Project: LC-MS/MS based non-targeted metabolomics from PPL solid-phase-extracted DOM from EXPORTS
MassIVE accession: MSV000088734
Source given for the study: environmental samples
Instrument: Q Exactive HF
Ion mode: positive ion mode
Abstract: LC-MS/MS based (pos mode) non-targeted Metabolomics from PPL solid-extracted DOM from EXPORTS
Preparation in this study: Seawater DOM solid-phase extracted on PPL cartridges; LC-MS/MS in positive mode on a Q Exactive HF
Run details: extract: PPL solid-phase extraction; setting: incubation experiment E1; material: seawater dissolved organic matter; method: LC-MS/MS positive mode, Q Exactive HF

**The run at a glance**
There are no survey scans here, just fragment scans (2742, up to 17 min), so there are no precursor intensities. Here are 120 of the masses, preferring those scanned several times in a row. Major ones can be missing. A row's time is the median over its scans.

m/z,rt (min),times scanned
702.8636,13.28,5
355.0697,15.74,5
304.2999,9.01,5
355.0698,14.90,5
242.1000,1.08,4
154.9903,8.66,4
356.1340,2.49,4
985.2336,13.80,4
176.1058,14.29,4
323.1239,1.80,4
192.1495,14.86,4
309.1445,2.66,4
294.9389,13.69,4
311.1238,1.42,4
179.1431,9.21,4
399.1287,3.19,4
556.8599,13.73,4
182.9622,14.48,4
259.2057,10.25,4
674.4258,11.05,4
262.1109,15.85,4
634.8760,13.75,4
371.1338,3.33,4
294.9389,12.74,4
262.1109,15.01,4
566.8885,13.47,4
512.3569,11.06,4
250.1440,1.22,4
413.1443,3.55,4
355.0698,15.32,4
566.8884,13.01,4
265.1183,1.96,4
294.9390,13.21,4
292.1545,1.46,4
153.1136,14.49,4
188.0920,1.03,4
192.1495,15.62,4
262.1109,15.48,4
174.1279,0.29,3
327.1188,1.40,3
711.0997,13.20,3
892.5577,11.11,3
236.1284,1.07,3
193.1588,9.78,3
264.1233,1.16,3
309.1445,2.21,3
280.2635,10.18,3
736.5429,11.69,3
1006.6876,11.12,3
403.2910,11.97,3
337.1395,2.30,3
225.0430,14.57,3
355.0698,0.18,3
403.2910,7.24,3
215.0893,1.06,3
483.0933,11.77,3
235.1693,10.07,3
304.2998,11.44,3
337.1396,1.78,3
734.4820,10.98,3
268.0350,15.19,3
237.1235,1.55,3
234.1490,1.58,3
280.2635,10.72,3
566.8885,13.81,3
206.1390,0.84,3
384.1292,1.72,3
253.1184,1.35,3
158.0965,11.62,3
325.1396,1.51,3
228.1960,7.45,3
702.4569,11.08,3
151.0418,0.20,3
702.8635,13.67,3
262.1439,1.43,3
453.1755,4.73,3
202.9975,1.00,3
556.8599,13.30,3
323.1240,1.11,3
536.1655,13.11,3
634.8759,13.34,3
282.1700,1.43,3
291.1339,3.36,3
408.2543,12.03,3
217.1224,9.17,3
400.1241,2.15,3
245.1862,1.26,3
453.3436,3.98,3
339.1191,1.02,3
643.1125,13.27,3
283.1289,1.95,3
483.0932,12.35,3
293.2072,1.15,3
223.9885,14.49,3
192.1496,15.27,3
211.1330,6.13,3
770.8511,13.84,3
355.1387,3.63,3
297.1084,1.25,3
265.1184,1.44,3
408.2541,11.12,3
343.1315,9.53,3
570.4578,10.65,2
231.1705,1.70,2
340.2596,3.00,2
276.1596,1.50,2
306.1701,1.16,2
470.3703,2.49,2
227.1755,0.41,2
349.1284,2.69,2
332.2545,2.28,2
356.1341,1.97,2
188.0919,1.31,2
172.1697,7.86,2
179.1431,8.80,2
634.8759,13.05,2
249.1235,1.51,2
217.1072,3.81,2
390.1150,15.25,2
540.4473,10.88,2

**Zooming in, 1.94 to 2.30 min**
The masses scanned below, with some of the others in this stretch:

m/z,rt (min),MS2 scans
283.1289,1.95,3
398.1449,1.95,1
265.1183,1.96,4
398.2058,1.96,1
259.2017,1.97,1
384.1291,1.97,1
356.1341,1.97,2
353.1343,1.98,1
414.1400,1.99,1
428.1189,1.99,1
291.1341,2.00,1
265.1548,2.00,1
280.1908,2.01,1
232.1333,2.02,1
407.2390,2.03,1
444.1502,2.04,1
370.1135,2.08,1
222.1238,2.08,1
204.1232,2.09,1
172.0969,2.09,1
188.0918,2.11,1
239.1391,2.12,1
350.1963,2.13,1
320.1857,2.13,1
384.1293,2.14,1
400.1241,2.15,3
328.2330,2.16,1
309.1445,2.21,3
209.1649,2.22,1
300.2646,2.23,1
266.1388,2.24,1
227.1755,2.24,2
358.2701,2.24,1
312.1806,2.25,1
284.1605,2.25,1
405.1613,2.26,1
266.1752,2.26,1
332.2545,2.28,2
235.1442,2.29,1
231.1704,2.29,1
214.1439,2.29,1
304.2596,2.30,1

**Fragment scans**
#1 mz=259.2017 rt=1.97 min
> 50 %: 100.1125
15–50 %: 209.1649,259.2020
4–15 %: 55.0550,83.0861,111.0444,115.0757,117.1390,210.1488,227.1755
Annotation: Peaks explained: 209.1649 C12H21N2O+, 111.0444 C6H7O2+, 100.1125 C6H14N+. Ion C13H27N2O3+, likely [M+H]+ of C13H26N2O3; structure open. (p = 0.99). Class: Fatty Acyls.
Candidates for C13H26N2O3 [M+H]+, with the chance of each: methyl 6-(6-aminohexylamino)-6-oxohexanoate, COC(=O)CCCCC(=O)NCCCCCCN, p=0.45 | 7-(6-aminohexylamino)-7-oxoheptanoic acid, NCCCCCCNC(=O)CCCCCC(=O)O, p=0.18 | other, p=0.37

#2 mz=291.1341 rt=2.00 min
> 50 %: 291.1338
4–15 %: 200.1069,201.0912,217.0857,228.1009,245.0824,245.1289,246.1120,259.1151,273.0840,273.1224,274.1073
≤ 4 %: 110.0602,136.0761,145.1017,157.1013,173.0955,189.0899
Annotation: Losses from the precursor: NH3 to 274.1073, CH2O2 to 245.1289. Assigned product ions: 274.1073 C15H16NO4+, 245.1289 C14H17N2O2+, 245.0824 C14H13O4+, 217.0857 C13H13O3+, 201.0912 C13H13O2+, 200.1069 C13H14NO+. Ion formula probably C15H19N2O4+. (p = 0.84)

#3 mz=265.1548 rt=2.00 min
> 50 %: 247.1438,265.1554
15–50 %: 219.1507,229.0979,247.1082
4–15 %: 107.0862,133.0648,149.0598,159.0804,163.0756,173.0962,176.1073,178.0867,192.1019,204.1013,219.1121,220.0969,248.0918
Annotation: Losses from the precursor: H2O to 247.1438, C2H7N to 220.0969, CH2O2 to 219.1507. Assigned ions: 220.0969 C12H14NO3+, 219.1507 C13H19N2O+, 176.1073 C11H14NO+, 159.0804 C11H11O+, 133.0648 C9H9O+, 107.0862 C8H11+. The ion is C14H21N2O3+.

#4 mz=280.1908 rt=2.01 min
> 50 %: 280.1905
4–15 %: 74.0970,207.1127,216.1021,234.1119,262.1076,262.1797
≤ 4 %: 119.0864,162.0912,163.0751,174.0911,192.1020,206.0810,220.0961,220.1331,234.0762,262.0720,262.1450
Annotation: Ion formula probably C16H26NO3+. This ion alone may not settle the call.

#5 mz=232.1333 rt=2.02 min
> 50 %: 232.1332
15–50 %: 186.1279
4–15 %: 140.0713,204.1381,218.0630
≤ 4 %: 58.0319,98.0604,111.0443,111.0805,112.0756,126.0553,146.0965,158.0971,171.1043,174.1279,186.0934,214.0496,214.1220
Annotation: Assigned product ions: 204.1381 C13H18NO+, 186.1279 C13H16N+, 140.0713 C7H10NO2+, 98.0604 C5H8NO+. The ion is C14H18NO2+. (p = 1.00)

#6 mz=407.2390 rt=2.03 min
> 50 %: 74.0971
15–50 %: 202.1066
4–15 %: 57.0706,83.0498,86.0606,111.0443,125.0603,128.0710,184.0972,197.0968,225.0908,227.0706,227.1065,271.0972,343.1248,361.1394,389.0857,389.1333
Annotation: Ion C18H35N2O8+, likely [2M+H]+ of C9H17NO4; structure open. This ion alone may not settle the call. (p = 0.76)

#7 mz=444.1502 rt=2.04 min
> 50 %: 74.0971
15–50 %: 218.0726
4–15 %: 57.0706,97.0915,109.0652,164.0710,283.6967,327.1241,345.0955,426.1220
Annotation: By mass alone: 109.0652 C7H9O+, 74.0971 C4H12N+.

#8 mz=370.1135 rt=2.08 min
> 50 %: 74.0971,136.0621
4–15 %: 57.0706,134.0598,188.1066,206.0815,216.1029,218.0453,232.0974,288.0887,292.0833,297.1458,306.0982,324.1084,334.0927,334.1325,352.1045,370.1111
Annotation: Losses from the precursor: H2O to 352.1045, 2 H2O to 334.0927, CH2O2 + H2O to 306.0982. Ion formula probably C16H20NO9+. A better scan would help confirm this. (p = 0.86)

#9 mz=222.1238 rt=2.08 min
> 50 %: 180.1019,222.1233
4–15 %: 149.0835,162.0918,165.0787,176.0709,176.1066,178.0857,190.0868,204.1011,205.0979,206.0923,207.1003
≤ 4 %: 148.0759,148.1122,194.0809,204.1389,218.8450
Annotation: Peaks explained: 206.0923 C10H12N3O2+, 205.0979 C11H13N2O2+, 180.1019 C10H14NO2+, 176.0709 C10H10NO2+, 162.0918 C10H12NO+, 148.0759 C9H10NO+. Ion C11H16N3O2+, likely [M+H]+ of C11H15N3O2; structure open. (p = 0.94).
Candidates for C11H15N3O2 [M+H]+, with the chance of each: 7,8-dimethoxy-4,5-dihydro-1H-1,3-benzodiazepin-2-amine, COc1cc2c(cc1OC)NC(N)=NCC2, p=0.43 | 5-(3,4-dimethoxyphenyl)-4,5-dihydro-1H-imidazol-2-amine, COc1ccc(C2CN=C(N)N2)cc1OC, p=0.12 | 6,7-dimethoxy-N-methyl-3,4-dihydro-1H-quinazolin-2-imine, CN=C1NCc2cc(OC)c(OC)cc2N1, p=0.03 | other, p=0.42

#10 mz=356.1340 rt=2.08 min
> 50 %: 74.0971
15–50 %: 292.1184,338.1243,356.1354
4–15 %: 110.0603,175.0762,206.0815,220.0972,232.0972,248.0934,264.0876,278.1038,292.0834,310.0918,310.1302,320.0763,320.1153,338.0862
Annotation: Assigned product ions: 338.1243 C16H20NO7+, 292.1184 C15H18NO5+, 292.0834 C14H14NO6+, 74.0971 C4H12N+. Ion C16H22NO8+, likely [M+H]+ of C16H21NO8; structure open. (p = 0.84)

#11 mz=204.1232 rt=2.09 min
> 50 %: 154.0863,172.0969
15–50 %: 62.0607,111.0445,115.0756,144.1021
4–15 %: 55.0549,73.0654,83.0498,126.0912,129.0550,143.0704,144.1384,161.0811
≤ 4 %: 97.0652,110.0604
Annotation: Assigned product ions: 172.0969 C8H14NO3+, 154.0863 C8H12NO2+, 144.1021 C7H14NO2+, 111.0445 C6H7O2+. The ion is C9H18NO4+. (p = 1.00)

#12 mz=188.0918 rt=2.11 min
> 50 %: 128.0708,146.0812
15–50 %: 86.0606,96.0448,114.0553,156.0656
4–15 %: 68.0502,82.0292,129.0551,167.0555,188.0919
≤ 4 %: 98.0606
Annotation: Fragment formulas: 146.0812 C6H12NO3+, 128.0708 C6H10NO2+, 114.0553 C5H8NO2+. Ion C8H14NO4+, likely [M+H]+ of C8H13NO4; structure open. (p = 0.89).
Candidates for C8H13NO4 [M+H]+, with the chance of each: methyl (2S,4R)-1-acetyl-4-hydroxypyrrolidine-2-carboxylate, COC(=O)C1CC(O)CN1C(C)=O, p=0.09 | methyl (Z)-2-acetamido-4-methoxybut-2-enoate, COCC=C(NC(C)=O)C(=O)OC, p=0.06 | other, p=0.85

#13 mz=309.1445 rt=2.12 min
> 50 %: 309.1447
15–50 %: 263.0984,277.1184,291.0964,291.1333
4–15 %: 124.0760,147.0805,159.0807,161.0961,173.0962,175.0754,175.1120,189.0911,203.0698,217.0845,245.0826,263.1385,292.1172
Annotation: Losses from the precursor: CH4O to 277.1184. Peaks explained: 277.1184 C14H17N2O4+, 175.0754 C11H11O2+, 147.0805 C10H11O+. Ion C15H21N2O5+, likely [M+H]+ of C15H20N2O5; structure open. (p = 0.79)

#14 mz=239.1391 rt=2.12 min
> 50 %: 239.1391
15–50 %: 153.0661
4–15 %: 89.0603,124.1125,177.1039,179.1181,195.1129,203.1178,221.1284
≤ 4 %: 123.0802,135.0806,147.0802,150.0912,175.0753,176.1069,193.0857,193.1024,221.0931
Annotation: Assigned ions: 221.1284 C12H17N2O2+, 203.1178 C12H15N2O+, 195.1129 C10H15N2O2+, 179.1181 C10H15N2O+, 153.0661 C7H9N2O2+, 124.1125 C8H14N+. The ion is C12H19N2O3+. (p = 0.97)

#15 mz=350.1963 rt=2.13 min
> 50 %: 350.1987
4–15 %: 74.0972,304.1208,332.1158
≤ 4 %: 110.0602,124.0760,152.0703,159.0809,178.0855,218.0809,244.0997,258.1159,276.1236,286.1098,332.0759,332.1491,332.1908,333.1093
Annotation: Assigned ions: 124.0760 C7H10NO+, 110.0602 C6H8NO+, 74.0972 C4H12N+. Ion formula probably C19H28NO5+.

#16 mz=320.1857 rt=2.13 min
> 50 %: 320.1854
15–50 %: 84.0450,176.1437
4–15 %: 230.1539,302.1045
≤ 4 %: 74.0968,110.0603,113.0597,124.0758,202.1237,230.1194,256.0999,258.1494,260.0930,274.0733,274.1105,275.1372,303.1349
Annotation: Fragments: 230.1539 C15H20NO+, 176.1437 C12H18N+, 84.0450 C4H6NO+. The ion is C18H26NO4+. (p = 0.97)

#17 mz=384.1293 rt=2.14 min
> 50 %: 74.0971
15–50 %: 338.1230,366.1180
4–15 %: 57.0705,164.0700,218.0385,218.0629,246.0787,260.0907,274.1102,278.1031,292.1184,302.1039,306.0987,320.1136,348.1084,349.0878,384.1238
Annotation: Losses from the precursor: 2 H2O to 348.1084, CH2O2 + H2O to 320.1136. Fragment formulas: 348.1084 C17H18NO7+, 320.1136 C16H18NO6+, 302.1039 C16H16NO5+, 278.1031 C14H16NO5+, 74.0971 C4H12N+, 57.0705 C4H9+. Ion formula probably C17H22NO9+. (p = 0.83)

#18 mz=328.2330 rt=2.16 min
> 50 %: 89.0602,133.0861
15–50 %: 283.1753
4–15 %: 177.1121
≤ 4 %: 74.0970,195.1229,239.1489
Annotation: Losses from the precursor: C2H7N to 283.1753. Assigned ions: 283.1753 C12H27O7+, 177.1121 C8H17O4+, 133.0861 C6H13O3+, 89.0602 C4H9O2+. [M+NH4]+ of C14H30O7; best candidate, uncertain: CCOCCOCCOCCOCCOCCOCCO. (p = 0.62). Class: Organooxygen compounds.
Candidates for C14H30O7 [M+NH4]+, with the chance of each: CCOCCOCCOCCOCCOCCOCCO, p=0.62 | other, p=0.38

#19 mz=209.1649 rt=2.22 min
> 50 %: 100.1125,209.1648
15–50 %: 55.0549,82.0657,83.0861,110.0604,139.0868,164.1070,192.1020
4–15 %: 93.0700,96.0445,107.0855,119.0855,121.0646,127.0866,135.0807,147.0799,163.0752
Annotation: Assigned product ions: 164.1070 C10H14NO+, 100.1125 C6H14N+, 83.0861 C6H11+. The ion is C12H21N2O+. (p = 1.00)

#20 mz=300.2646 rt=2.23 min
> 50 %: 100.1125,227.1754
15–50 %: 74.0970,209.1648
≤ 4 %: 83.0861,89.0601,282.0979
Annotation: Formula candidates: C16H34N3O2+, score 0.59. The first would be C16H33N3O2 as [M+H]+. Assuming C16H34N3O2+: peaks explained: 227.1754 C12H23N2O2+, 100.1125 C6H14N+.

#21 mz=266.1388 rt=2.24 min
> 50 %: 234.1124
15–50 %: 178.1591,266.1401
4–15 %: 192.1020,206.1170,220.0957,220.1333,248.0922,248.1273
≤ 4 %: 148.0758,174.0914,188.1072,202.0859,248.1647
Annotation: Assigned product ions: 234.1124 C13H16NO3+, 220.1333 C13H18NO2+, 178.1591 C12H20N+. The ion is C14H20NO4+. (p = 1.00)

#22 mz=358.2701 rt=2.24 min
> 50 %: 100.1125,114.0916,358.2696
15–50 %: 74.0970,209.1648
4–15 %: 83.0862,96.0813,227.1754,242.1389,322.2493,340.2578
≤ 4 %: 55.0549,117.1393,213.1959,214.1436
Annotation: Assigned ions: 209.1648 C12H21N2O+, 114.0916 C6H12NO+, 100.1125 C6H14N+, 74.0970 C4H12N+. Ion C18H36N3O4+, likely [M+H]+ of C18H35N3O4; structure open. (p = 0.94).
Candidates for C18H35N3O4 [M+H]+, with the chance of each: 6-[6-(6-aminohexanoylamino)hexanoylamino]hexanoic acid, NCCCCCC(=O)NCCCCCC(=O)NCCCCCC(=O)O, p=0.48 | NCCCCCCNC(=O)CCCCC(=O)NCCCCCC(=O)O (in silico), p=0.06 | other, p=0.46

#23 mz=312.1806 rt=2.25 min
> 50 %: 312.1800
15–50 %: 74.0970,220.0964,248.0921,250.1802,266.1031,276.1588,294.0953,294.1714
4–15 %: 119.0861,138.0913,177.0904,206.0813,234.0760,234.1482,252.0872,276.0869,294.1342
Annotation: Losses from the precursor: H2O to 294.1714. Assigned product ions: 294.1714 C16H24NO4+, 250.1802 C15H24NO2+, 138.0913 C8H12NO+, 119.0861 C9H11+, 74.0970 C4H12N+. The ion is C16H26NO5+.

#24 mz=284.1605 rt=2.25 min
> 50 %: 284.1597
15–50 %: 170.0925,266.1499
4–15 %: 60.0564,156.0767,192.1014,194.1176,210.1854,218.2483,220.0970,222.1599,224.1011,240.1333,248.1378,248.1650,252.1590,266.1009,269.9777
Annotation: Losses from the precursor: H2O to 266.1499. Formula candidates: C13H22N3O4+, score 0.83. The first would be C13H21N3O4 as [M+H]+. Assuming C13H22N3O4+: assigned product ions: 266.1499 C13H20N3O3+, 170.0925 C7H12N3O2+, 156.0767 C6H10N3O2+.

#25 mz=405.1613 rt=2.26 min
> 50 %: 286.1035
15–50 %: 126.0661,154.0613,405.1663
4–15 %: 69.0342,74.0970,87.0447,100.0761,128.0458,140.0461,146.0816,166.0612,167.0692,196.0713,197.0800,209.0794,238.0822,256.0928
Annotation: By mass alone: 166.0612 C7H8N3O2+, 154.0613 C6H8N3O2+, 146.0816 C6H12NO3+, 126.0661 C5H8N3O+, 74.0970 C4H12N+. Formula candidates: C15H25N4O9+, score 0.15.

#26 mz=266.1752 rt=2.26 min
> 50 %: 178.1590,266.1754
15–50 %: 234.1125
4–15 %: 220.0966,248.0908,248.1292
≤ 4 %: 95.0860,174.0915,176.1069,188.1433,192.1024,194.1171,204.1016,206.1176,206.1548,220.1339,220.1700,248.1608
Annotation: Peaks explained: 192.1024 C11H14NO2+, 178.1590 C12H20N+. The ion is C15H24NO3+. (p = 0.99)

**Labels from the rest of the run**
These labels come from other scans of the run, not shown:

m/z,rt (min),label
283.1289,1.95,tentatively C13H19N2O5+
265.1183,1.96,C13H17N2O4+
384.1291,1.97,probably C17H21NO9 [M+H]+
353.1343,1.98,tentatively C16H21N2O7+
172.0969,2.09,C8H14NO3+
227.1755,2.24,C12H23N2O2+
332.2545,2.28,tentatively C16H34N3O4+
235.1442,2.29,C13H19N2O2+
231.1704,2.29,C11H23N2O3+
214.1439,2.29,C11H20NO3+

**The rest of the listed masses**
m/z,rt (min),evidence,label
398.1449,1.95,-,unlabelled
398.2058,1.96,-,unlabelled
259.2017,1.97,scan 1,probably C13H26N2O3 [M+H]+
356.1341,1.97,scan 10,probably C16H21NO8 [M+H]+
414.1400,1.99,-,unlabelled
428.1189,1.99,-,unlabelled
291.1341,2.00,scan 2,tentatively C15H19N2O4+
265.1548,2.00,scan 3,probably C14H21N2O3+
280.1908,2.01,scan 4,tentatively C16H26NO3+
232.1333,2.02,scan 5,C14H18NO2+
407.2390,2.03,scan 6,probably C9H17NO4 [2M+H]+
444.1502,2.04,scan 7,unlabelled
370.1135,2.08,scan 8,tentatively C16H20NO9+
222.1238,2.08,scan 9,probably C11H15N3O2 [M+H]+
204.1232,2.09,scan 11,C9H18NO4+
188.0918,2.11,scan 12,probably C8H13NO4 [M+H]+
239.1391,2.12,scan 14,C12H19N2O3+
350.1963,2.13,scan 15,tentatively C19H28NO5+
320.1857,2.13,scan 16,C18H26NO4+
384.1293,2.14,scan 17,tentatively C17H22NO9+
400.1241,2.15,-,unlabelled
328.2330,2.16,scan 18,"tentatively CCOCCOCCOCCOCCOCCOCCO, C14H30O7 [M+NH4]+, usually a lab contaminant"
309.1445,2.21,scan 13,probably C15H20N2O5 [M+H]+
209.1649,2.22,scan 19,C12H21N2O+
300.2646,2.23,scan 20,unlabelled
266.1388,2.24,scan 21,C14H20NO4+
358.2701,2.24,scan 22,probably C18H35N3O4 [M+H]+
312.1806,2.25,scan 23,probably C16H26NO5+
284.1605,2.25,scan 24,unlabelled
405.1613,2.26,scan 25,unlabelled
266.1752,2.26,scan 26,C15H24NO3+
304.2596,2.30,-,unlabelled